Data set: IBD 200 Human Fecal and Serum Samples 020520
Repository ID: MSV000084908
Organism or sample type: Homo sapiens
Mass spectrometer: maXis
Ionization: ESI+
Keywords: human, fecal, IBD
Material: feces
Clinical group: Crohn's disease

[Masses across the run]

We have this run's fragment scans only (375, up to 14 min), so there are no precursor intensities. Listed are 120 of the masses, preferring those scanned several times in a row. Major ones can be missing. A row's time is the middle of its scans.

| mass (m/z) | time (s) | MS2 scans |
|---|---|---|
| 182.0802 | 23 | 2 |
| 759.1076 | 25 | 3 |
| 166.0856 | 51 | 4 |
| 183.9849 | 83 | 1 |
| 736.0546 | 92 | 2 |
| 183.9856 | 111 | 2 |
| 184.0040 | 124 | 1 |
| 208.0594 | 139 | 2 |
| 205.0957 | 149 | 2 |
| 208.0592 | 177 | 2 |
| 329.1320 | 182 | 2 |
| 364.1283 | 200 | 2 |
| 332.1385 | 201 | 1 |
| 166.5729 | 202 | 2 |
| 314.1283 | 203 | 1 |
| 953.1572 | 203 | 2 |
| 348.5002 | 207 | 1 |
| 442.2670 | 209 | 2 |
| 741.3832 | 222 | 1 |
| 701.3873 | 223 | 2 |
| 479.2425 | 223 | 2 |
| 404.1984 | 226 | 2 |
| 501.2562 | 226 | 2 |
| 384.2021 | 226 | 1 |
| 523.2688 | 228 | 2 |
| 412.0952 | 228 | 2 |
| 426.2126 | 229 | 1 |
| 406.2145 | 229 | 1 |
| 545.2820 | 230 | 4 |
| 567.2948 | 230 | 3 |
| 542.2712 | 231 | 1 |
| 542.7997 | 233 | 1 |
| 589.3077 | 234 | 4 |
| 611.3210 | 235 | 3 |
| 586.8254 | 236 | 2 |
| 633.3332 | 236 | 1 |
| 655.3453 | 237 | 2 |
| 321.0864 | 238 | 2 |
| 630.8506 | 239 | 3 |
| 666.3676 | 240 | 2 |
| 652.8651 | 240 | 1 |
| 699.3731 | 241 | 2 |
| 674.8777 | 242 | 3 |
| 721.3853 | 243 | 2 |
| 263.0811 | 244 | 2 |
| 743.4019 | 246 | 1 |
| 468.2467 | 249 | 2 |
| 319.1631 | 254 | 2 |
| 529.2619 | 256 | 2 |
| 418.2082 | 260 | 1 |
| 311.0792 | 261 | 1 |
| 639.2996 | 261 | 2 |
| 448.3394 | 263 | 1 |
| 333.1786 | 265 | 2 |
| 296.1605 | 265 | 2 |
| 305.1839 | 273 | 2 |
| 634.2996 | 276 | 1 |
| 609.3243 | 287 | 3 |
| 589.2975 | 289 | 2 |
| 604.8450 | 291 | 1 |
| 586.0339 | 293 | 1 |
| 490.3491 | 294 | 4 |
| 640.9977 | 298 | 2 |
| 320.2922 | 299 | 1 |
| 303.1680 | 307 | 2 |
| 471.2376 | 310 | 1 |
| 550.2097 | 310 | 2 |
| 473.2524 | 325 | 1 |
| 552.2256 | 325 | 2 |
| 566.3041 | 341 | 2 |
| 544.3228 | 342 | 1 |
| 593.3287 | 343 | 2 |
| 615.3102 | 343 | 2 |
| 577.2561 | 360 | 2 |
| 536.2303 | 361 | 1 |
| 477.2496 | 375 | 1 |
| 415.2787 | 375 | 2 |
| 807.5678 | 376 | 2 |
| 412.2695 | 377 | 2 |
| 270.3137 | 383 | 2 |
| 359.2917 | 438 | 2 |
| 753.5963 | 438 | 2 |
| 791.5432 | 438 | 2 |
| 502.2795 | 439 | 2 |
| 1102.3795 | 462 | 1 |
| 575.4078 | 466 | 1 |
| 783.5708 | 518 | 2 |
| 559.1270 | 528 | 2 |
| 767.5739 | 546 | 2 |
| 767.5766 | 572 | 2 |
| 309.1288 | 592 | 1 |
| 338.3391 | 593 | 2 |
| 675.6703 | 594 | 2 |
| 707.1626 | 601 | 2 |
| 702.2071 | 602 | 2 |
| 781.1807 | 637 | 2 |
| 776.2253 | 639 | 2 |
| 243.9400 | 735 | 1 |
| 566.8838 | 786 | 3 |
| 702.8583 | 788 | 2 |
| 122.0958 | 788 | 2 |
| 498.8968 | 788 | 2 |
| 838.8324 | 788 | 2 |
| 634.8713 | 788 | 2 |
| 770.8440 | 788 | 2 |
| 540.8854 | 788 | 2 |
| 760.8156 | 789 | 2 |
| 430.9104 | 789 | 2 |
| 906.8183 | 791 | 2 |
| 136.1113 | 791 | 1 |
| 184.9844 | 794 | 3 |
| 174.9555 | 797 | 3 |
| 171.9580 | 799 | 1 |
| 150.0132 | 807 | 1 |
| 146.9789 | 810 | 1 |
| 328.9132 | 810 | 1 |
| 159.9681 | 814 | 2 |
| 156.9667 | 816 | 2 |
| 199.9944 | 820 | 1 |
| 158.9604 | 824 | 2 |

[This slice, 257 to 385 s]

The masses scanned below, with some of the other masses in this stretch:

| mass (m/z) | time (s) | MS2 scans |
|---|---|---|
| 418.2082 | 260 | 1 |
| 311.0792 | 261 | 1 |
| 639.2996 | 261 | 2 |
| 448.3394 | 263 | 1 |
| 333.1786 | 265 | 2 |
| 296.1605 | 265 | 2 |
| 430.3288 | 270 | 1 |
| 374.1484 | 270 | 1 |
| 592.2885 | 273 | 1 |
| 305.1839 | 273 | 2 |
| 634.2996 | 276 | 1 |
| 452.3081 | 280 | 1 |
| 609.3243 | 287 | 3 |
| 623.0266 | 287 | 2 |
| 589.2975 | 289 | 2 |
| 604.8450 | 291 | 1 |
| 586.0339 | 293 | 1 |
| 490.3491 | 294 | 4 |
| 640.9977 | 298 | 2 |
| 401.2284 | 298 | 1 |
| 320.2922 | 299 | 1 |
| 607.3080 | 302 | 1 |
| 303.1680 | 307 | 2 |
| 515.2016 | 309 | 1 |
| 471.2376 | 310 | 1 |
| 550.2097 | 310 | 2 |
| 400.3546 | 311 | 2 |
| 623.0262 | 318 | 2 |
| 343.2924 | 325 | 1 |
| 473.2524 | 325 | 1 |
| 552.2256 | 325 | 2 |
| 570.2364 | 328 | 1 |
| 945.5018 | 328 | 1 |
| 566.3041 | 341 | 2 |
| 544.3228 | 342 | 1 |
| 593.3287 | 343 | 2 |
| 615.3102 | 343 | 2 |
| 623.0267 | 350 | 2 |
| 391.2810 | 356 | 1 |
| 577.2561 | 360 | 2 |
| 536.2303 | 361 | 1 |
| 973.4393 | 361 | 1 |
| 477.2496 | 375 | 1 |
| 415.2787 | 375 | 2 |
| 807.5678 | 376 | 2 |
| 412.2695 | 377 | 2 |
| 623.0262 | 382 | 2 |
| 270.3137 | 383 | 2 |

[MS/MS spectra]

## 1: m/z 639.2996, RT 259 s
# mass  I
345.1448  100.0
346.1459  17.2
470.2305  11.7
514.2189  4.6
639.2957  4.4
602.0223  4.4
Likely formula C33H42N4O9 ([M+H]+, ion C33H43N4O9+). (p = 0.77). Likely class: Tetrapyrroles and derivatives.
Assigned peaks:
- 345.1448 C18H21N2O5+
- 514.2189 C26H32N3O8+

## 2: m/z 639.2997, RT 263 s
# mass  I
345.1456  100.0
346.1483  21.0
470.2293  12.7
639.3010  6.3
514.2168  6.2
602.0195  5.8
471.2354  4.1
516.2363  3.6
Likely formula C33H42N4O9 ([M+H]+, ion C33H43N4O9+). (p = 0.76). Likely class: Tetrapyrroles and derivatives.
Assigned peaks:
- 345.1456 C18H21N2O5+
- 470.2293 C25H32N3O6+
- 514.2168 C26H32N3O8+
- 639.3010 precursor

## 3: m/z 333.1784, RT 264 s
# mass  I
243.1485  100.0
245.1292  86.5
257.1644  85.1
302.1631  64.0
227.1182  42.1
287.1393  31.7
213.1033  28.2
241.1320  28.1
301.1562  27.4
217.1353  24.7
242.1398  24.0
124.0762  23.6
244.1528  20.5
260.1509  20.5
Likely formula C18H24N2O4 ([M+H]+, ion C18H25N2O4+). (p = 0.89).
Assigned peaks:
- 124.0762 C7H10NO+
- 213.1033 C13H13N2O+
- 217.1353 C13H17N2O+
- 227.1182 C14H15N2O+
- 241.1320 C12H19NO4+•
- 242.1398 C12H20NO4+
- 243.1485 C15H19N2O+
- 245.1292 C14H17N2O2+
- 257.1644 C16H21N2O+
- 260.1509 C15H20N2O2+•
- 287.1393 C16H19N2O3+
- 301.1562 C17H21N2O3+
- 302.1631 C17H22N2O3+•

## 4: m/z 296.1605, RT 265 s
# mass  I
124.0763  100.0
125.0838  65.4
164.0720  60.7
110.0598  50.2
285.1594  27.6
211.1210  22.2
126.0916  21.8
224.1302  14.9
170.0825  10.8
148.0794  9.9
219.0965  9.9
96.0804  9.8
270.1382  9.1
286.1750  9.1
Fragments with one fitting formula: 124.0763 C7H10NO+, 96.0804 C6H10N+. Tentative formulas, best first: C12H27NO5P+ 0.28.

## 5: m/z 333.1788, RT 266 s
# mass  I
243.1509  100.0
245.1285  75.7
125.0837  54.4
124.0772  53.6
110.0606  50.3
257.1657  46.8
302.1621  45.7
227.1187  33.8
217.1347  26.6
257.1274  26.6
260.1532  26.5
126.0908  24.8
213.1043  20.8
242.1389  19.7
Tentative composition C18H25N2O4+. (p = 0.67).
Assigned peaks:
- 110.0606 C6H8NO+
- 126.0908 C7H12NO+
- 217.1347 C13H17N2O+
- 227.1187 C14H15N2O+
- 242.1389 C12H20NO4+
- 243.1509 C15H19N2O+
- 245.1285 C14H17N2O2+
- 257.1274 C15H17N2O2+
- 257.1657 C16H21N2O+
- 260.1532 C15H20N2O2+•
- 302.1621 C17H22N2O3+•

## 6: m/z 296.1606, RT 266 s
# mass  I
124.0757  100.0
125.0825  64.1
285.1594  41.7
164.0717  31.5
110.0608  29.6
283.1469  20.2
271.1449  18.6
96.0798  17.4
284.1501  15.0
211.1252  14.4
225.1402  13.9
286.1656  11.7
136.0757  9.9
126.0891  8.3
Fragments with one fitting formula: 110.0608 C6H8NO+.

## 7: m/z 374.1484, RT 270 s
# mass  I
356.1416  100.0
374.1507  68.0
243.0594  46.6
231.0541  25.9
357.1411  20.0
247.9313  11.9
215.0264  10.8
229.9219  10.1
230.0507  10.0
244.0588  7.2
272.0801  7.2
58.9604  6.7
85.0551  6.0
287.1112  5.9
Likely formula C19H20FN3O4 ([M+H]+, ion C19H21FN3O4+). (p = 0.90). Likely class: Quinolines and derivatives.
Assigned peaks:
- 231.0541 C12H9NO4+•
- 356.1416 C19H19FN3O3+
- 374.1507 precursor
Candidates for C19H20FN3O4 [M+H]+, with the chance of each:
- N-acetylciprofloxacin, CC(=O)N1CCN(c2cc3c(cc2F)c(=O)c(C(=O)O)cn3C2CC2)CC1: 0.25
- other: 0.75

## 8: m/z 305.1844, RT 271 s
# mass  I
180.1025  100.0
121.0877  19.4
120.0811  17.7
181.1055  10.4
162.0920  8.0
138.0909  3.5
Tentative formulas, best first: C17H25N2O3+ 0.71. The first would be C17H24N2O3 as [M+H]+. If C17H25N2O3+: peaks explained: 180.1025 C10H14NO2+, 162.0920 C10H12NO+, 120.0811 C8H10N+.

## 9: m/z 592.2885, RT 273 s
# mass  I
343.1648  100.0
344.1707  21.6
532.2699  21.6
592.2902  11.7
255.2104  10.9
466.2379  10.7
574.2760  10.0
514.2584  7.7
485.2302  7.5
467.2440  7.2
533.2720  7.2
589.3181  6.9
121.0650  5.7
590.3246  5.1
Likely formula C29H47NO8S ([M+Na]+, ion C29H47NNaO8S+). This scan alone may not settle the call. (p = 0.78).
Assigned peaks:
- 121.0650 C8H9O+
- 532.2699 C27H43NNaO6S+
- 592.2902 precursor

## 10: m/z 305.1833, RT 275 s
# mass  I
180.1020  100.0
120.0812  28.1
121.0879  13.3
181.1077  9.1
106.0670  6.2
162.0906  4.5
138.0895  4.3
Tentative composition C17H25N2O3+. The call may need more than this one scan. (p = 0.63).
Assigned peaks:
- 120.0812 C8H10N+
- 121.0879 C8H11N+•
- 162.0906 C10H12NO+
- 180.1020 C10H14NO2+
Candidates for C17H24N2O3 [M+H]+, with the chance of each:
- CC(NC(Cc1ccccc1)C(=O)O)C(=O)NC1CCCC1 (in silico): 0.10
- other: 0.90

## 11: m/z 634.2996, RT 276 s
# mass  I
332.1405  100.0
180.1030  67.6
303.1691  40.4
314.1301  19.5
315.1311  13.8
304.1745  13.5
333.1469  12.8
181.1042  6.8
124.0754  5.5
Tentative formulas, best first: C33H48NO9S+ 0.13.

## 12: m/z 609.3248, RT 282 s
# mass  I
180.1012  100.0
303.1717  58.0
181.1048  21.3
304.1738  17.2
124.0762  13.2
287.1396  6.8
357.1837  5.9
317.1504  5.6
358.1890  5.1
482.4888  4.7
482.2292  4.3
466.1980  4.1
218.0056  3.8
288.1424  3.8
Likely formula C33H44N4O7 ([M+H]+, ion C33H45N4O7+). (p = 0.86). Likely class: Tetrapyrroles and derivatives.
Assigned peaks:
- 124.0762 C7H10NO+
- 287.1396 C16H19N2O3+
- 303.1717 C17H23N2O3+
- 317.1504 C17H21N2O4+
- 466.1980 C25H28N3O6+
- 482.2292 C26H32N3O6+

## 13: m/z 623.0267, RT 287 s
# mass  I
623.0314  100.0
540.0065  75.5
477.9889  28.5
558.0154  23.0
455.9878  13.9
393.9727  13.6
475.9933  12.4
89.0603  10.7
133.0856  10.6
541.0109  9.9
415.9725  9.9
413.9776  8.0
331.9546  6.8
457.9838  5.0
Reads as inorganic or metal-containing ion. This scan alone may not settle the call. (p = 0.78)

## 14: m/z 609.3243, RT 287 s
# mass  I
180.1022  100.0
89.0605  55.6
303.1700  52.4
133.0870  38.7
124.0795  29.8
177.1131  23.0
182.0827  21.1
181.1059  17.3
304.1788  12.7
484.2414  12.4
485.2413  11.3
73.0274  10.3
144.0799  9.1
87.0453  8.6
Likely formula C33H44N4O7 ([M+H]+, ion C33H45N4O7+). (p = 0.89). Likely class: Tetrapyrroles and derivatives. This scan alone may not settle the call.
Assigned peaks:
- 87.0453 C4H7O2+
- 180.1022 C10H14NO2+
- 182.0827 C9H12NO3+
- 303.1700 C17H23N2O3+
- 304.1788 C17H24N2O3+•
Candidates for C33H44N4O7 [M+H]+, with the chance of each:
- CCC1=C(C)C(Cc2[nH]c(Cc3[nH]c(CC4NC(=O)C(C)=C4CCO)c(C)c3CCC(=O)O)c(CCC(=O)O)c2C)NC1=O: 0.09
- CCC1C(=O)NC(Cc2[nH]c(Cc3[nH]c(C=C4NC(=O)C(C)C4CC)c(C)c3CCC(=O)O)c(CCC(=O)O)c2C)C1=CO: 0.03
- other: 0.88

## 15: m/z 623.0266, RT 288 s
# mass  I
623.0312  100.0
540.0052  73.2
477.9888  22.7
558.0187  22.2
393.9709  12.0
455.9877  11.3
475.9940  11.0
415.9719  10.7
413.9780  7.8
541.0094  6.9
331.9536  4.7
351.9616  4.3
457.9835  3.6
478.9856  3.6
Reads as inorganic or metal-containing ion. (p = 0.80)

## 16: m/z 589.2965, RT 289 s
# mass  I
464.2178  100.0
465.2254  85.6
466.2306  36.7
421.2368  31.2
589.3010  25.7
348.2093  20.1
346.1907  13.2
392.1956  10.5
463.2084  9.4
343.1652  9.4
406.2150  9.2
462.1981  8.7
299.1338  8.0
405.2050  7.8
Likely formula C33H40N4O6 ([M+H]+, ion C33H41N4O6+). (p = 0.85). Likely class: Tetrapyrroles and derivatives.
Assigned peaks:
- 299.1338 C12H19N4O5+
- 343.1652 C19H23N2O4+
- 346.1907 C22H24N3O+
- 392.1956 C23H26N3O3+
- 464.2178 C26H30N3O5+
- 465.2254 C28H33O6+
- 589.3010 precursor
Candidates for C33H40N4O6 [M+H]+, with the chance of each:
- CC=C1C(=CC2=NC(=Cc3[nH]c(CC4NC(=O)C(CC)=C4C)c(C)c3CCC(=O)O)C(CCC(=O)O)=C2C)NC(=O)C1C (in silico): 0.13
- other: 0.87

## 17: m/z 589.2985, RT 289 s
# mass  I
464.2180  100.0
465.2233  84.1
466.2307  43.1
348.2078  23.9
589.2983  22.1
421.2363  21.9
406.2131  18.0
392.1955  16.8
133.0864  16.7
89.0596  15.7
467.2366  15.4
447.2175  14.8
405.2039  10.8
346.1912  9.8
Likely formula C33H40N4O6 ([M+H]+, ion C33H41N4O6+). (p = 0.84). Likely class: Tetrapyrroles and derivatives.
Assigned peaks:
- 346.1912 C22H24N3O+
- 348.2078 C22H26N3O+
- 405.2039 C21H29N2O6+
- 406.2131 C24H28N3O3+
- 447.2175 C28H31O5+
- 464.2180 C26H30N3O5+
- 589.2983 precursor
Candidates for C33H40N4O6 [M+H]+, with the chance of each:
- CC=C1C(=CC2=NC(=Cc3[nH]c(CC4NC(=O)C(CC)=C4C)c(C)c3CCC(=O)O)C(CCC(=O)O)=C2C)NC(=O)C1C (in silico): 0.13
- other: 0.87

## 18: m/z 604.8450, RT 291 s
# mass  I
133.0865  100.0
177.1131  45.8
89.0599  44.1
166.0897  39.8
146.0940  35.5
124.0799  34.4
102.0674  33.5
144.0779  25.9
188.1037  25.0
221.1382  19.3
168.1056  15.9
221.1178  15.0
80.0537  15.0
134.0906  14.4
Fragments with one fitting formula: 89.0599 C4H9O2+. Possible markers: 89.0599 (polyethylene glycol unit).

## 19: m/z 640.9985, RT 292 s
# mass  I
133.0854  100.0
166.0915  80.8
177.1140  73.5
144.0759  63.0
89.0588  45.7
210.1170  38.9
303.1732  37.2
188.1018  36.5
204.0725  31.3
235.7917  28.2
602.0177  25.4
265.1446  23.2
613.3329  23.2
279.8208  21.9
Fragments with one fitting formula: 89.0588 C4H9O2+. Possible markers: 89.0588 (polyethylene glycol unit).

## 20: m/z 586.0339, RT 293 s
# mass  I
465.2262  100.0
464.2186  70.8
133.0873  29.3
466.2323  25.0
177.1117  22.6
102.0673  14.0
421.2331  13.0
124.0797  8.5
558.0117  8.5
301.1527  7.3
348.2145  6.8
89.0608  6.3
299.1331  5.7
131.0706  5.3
Fragments with one fitting formula: 89.0608 C4H9O2+.

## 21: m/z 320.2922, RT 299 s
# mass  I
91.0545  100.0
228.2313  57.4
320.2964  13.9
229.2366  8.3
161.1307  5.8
Likely formula C21H38NO ([M]+, ion C21H38NO+). (p = 0.83). Likely class: Benzene and substituted derivatives.
Assigned peaks:
- 91.0545 C7H7+
- 228.2313 C14H30NO+
- 320.2964 precursor
Candidates for C21H38NO [M]+, with the chance of each:
- benzyl-(12-hydroxydodecyl)-dimethylazanium, C[N+](C)(CCCCCCCCCCCCO)Cc1ccccc1: 0.46
- benzyl-(2-hydroxydodecyl)-dimethylazanium, CCCCCCCCCCC(O)C[N+](C)(C)Cc1ccccc1: 0.17
- other: 0.37

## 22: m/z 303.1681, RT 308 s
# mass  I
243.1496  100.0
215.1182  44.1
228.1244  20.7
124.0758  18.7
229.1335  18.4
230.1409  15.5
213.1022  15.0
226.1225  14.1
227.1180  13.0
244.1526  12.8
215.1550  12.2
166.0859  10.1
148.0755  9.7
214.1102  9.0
Tentatively CCC1=C(C)C(=O)NC1=Cc1[nH]c(C)c(CCC(=O)O)c1C or a related isomer (C17H22N2O3, [M+H]+). (p = 0.51). Likely class: Tetrapyrroles and derivatives.
Assigned peaks:
- 124.0758 C7H10NO+
- 148.0755 C9H10NO+
- 166.0859 C9H12NO2+
- 213.1022 C13H13N2O+
- 215.1182 C13H15N2O+
- 215.1550 C14H19N2+
- 226.1225 C15H16NO+
- 227.1180 C14H15N2O+
- 229.1335 C14H17N2O+
- 230.1409 C14H18N2O+•
- 243.1496 C15H19N2O+
Candidates for C17H22N2O3 [M+H]+, with the chance of each:
- CCC1=C(C)C(=O)NC1=Cc1[nH]c(C)c(CCC(=O)O)c1C: 0.20
- CCC1=C(CC)C(=Cc2[nH]cc(CCC(=O)O)c2C)NC1=O: 0.04
- CCC1=C(C)C(=O)NC1=Cc1cc(C)c(CCCC(=O)O)[nH]1: 0.03
- other: 0.73

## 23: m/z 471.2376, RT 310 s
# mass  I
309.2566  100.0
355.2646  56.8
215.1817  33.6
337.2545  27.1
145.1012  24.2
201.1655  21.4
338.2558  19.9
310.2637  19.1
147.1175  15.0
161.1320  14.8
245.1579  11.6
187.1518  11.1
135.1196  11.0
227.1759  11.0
Likely formula C24H38O7S ([M+H]+, ion C24H39O7S+). (p = 0.82). Likely class: Steroids and steroid derivatives.
Assigned peaks:
- 145.1012 C11H13+
- 147.1175 C11H15+
- 161.1320 C12H17+
- 187.1518 C11H23S+
- 201.1655 C15H21+
- 245.1579 C13H25O2S+
- 309.2566 C23H33+
- 337.2545 C21H37OS+
Candidates for C24H38O7S [M+H]+, with the chance of each:
- CC(CCC(=O)O)C1CCC2C3CCC4CC(OS(=O)(=O)O)CCC4(C)C3CC(=O)C12C (in silico): 0.13
- other: 0.87

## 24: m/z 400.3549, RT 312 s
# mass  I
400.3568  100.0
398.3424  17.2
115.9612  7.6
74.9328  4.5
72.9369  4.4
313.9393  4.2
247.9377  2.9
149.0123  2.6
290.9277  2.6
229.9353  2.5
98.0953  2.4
Tentative composition C27H46NO+.

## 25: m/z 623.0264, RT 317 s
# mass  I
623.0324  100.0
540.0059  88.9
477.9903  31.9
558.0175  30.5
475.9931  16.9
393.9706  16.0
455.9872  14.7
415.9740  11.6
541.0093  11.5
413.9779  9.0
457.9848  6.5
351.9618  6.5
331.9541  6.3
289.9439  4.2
Reads as inorganic or metal-containing ion. This scan alone may not settle the call. (p = 0.78)

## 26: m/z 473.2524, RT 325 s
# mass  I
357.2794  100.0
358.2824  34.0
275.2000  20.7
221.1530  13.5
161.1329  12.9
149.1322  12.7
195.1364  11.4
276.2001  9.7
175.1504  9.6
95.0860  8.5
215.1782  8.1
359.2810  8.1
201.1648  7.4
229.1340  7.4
Tentative composition C24H41O7S+. This scan alone may not settle the call.

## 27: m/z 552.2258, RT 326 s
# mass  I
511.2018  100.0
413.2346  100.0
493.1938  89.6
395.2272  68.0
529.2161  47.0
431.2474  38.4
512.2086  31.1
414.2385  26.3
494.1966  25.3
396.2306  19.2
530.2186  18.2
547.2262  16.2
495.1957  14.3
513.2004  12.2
No annotation.

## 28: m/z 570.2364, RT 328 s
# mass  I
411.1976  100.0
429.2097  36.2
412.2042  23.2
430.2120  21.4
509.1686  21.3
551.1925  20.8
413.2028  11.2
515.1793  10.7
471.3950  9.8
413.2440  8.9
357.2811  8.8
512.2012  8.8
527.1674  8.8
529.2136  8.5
Tentative formulas, best first: C30H34F2N3O6+ 0.15.

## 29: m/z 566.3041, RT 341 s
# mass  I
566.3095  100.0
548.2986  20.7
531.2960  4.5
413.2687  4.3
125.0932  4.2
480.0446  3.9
Tentative composition C31H45NNaO7+. (p = 0.79).
Assigned peaks:
- 125.0932 C6H14NaO+
- 548.2986 C31H43NNaO6+
- 566.3095 precursor

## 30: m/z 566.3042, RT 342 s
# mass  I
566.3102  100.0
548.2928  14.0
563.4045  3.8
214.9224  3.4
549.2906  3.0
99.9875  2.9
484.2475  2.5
Tentative composition C31H45NNaO7+. This scan alone may not settle the call.

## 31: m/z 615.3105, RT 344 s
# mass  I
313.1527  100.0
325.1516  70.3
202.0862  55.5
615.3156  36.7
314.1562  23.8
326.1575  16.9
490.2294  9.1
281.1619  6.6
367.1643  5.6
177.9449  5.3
Likely Urobilinogen, CCC1=C(C)C(Cc2[nH]c(Cc3[nH]c(CC4NC(=O)C(C)=C4CC)c(C)c3CCC(=O)O)c(CCC(=O)O)c2C)NC1=O (C33H44N4O6, [M+Na]+). (p = 0.72). Likely class: Tetrapyrroles and derivatives.
Assigned peaks:
- 202.0862 C12H12NO2+
- 490.2294 C26H33N3NaO5+
- 615.3156 precursor
Candidates for C33H44N4O6 [M+Na]+, with the chance of each:
- Urobilinogen, CCC1=C(C)C(Cc2[nH]c(Cc3[nH]c(CC4NC(=O)C(C)=C4CC)c(C)c3CCC(=O)O)c(CCC(=O)O)c2C)NC1=O: 0.72
- CCC1=C(C)C(Cc2[nH]c(Cc3[nH]c(CC4NC(=O)C(CC)=C4C)c(C)c3CCC(=O)O)c(CCC(=O)O)c2C)NC1=O: 0.08
- other: 0.20

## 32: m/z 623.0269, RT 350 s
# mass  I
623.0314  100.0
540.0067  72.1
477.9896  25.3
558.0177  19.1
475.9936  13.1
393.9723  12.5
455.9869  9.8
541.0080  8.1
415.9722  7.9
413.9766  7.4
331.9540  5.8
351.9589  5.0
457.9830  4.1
Reads as inorganic or metal-containing ion. This scan alone may not settle the call. (p = 0.78)

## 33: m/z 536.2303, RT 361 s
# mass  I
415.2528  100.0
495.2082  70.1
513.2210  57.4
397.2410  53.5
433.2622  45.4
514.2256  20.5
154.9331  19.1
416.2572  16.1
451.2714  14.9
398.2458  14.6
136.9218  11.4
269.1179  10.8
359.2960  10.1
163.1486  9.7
Fragments with one fitting formula: 163.1486 C12H19+.

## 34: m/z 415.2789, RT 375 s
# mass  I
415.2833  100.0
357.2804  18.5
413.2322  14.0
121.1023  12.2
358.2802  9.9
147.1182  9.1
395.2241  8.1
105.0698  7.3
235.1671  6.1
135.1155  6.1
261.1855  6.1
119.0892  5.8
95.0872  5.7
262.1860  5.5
Tentatively Deoxycholic acid, CC(CCC(=O)O)C1CCC2C3CCC4CC(O)CCC4(C)C3CC(O)C12C or a related isomer (C24H40O4, [M+Na]+).

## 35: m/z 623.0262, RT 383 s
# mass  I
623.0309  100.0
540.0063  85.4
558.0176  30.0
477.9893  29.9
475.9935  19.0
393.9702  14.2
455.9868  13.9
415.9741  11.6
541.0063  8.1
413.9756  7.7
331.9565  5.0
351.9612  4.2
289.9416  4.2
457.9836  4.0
Reads as inorganic or metal-containing ion. This scan alone may not settle the call. (p = 0.78)

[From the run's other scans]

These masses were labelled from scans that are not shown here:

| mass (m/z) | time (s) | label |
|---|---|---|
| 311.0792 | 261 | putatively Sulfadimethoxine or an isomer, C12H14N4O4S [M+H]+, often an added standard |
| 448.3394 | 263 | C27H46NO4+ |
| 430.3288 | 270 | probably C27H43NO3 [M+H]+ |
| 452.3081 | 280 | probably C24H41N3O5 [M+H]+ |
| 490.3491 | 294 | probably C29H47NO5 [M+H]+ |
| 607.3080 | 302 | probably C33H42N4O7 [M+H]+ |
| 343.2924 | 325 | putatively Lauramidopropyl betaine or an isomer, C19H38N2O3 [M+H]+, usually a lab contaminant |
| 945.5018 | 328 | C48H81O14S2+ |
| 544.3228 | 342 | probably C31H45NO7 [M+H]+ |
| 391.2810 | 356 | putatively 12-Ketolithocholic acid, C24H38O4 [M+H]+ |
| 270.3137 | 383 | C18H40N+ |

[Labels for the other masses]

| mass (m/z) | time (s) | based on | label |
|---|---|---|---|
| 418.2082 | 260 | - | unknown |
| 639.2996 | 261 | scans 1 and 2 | probably C33H42N4O9 [M+H]+ |
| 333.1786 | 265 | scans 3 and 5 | probably C18H24N2O4 [M+H]+ |
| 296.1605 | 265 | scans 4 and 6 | unknown |
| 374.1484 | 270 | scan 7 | probably C19H20FN3O4 [M+H]+ |
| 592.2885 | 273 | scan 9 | probably C29H47NO8S [M+Na]+ |
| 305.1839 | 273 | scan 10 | tentatively C17H25N2O3+ |
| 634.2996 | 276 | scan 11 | unknown |
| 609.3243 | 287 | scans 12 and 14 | probably C33H44N4O7 [M+H]+ |
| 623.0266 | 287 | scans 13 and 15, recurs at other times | probably an inorganic or metal-containing ion (perhaps background, or a peak's tail) |
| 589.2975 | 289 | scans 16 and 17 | probably C33H40N4O6 [M+H]+ |
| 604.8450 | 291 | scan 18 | unknown |
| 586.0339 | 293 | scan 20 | unknown |
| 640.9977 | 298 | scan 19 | unknown |
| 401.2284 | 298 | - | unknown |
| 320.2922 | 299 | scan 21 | probably C21H38NO [M]+ |
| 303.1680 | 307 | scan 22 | tentatively CCC1=C(C)C(=O)NC1=Cc1[nH]c(C)c(CCC(=O)O)c1C or an isomer, C17H22N2O3 [M+H]+ |
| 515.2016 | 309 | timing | probably [M+2Na-H]+ of the molecule that gives 471.2376 (C24H38O7S) |
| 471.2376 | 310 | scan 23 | probably C24H38O7S [M+H]+ |
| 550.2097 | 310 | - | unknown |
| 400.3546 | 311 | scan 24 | tentatively C27H46NO+ |
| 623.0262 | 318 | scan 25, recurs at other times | probably an inorganic or metal-containing ion (perhaps background, or a peak's tail) |
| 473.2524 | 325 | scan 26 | tentatively C24H41O7S+ |
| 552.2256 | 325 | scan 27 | unknown |
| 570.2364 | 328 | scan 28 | unknown |
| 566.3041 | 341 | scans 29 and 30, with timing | probably [M+Na]+ of the molecule that gives 544.3228 (C31H45NO7) |
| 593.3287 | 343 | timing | probably [M+H]+ of the molecule that gives 615.3102 (likely Urobilinogen) |
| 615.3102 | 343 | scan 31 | likely Urobilinogen, C33H44N4O6 [M+Na]+ |
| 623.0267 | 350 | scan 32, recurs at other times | probably an inorganic or metal-containing ion (perhaps background, or a peak's tail) |
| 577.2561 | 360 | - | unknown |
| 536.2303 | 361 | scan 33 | unknown |
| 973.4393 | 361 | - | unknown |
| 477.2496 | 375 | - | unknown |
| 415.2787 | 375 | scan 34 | tentatively Deoxycholic acid or an isomer, C24H40O4 [M+Na]+ |
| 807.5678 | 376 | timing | probably [2M+Na]+ of the molecule that gives 415.2787 (tentatively Deoxycholic acid or an isomer) |
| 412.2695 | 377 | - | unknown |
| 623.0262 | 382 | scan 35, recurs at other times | probably an inorganic or metal-containing ion (perhaps background, or a peak's tail) |

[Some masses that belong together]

- At 310 s, 2 masses probably come from one molecule, C24H38O7S: 471.2376 [M+H]+ and 515.2016 [M+2Na-H]+.
- At 342 s, 2 masses probably come from one molecule, C31H45NO7: 544.3228 [M+H]+ and 566.3041 [M+Na]+.
- At 343 s, 2 masses probably come from one molecule, likely Urobilinogen (C33H44N4O6): 615.3102 [M+Na]+ and 593.3287 [M+H]+.
- At 375 s, 2 masses probably come from one molecule, tentatively Deoxycholic acid or an isomer (C24H40O4): 415.2787 [M+Na]+ and 807.5678 [2M+Na]+.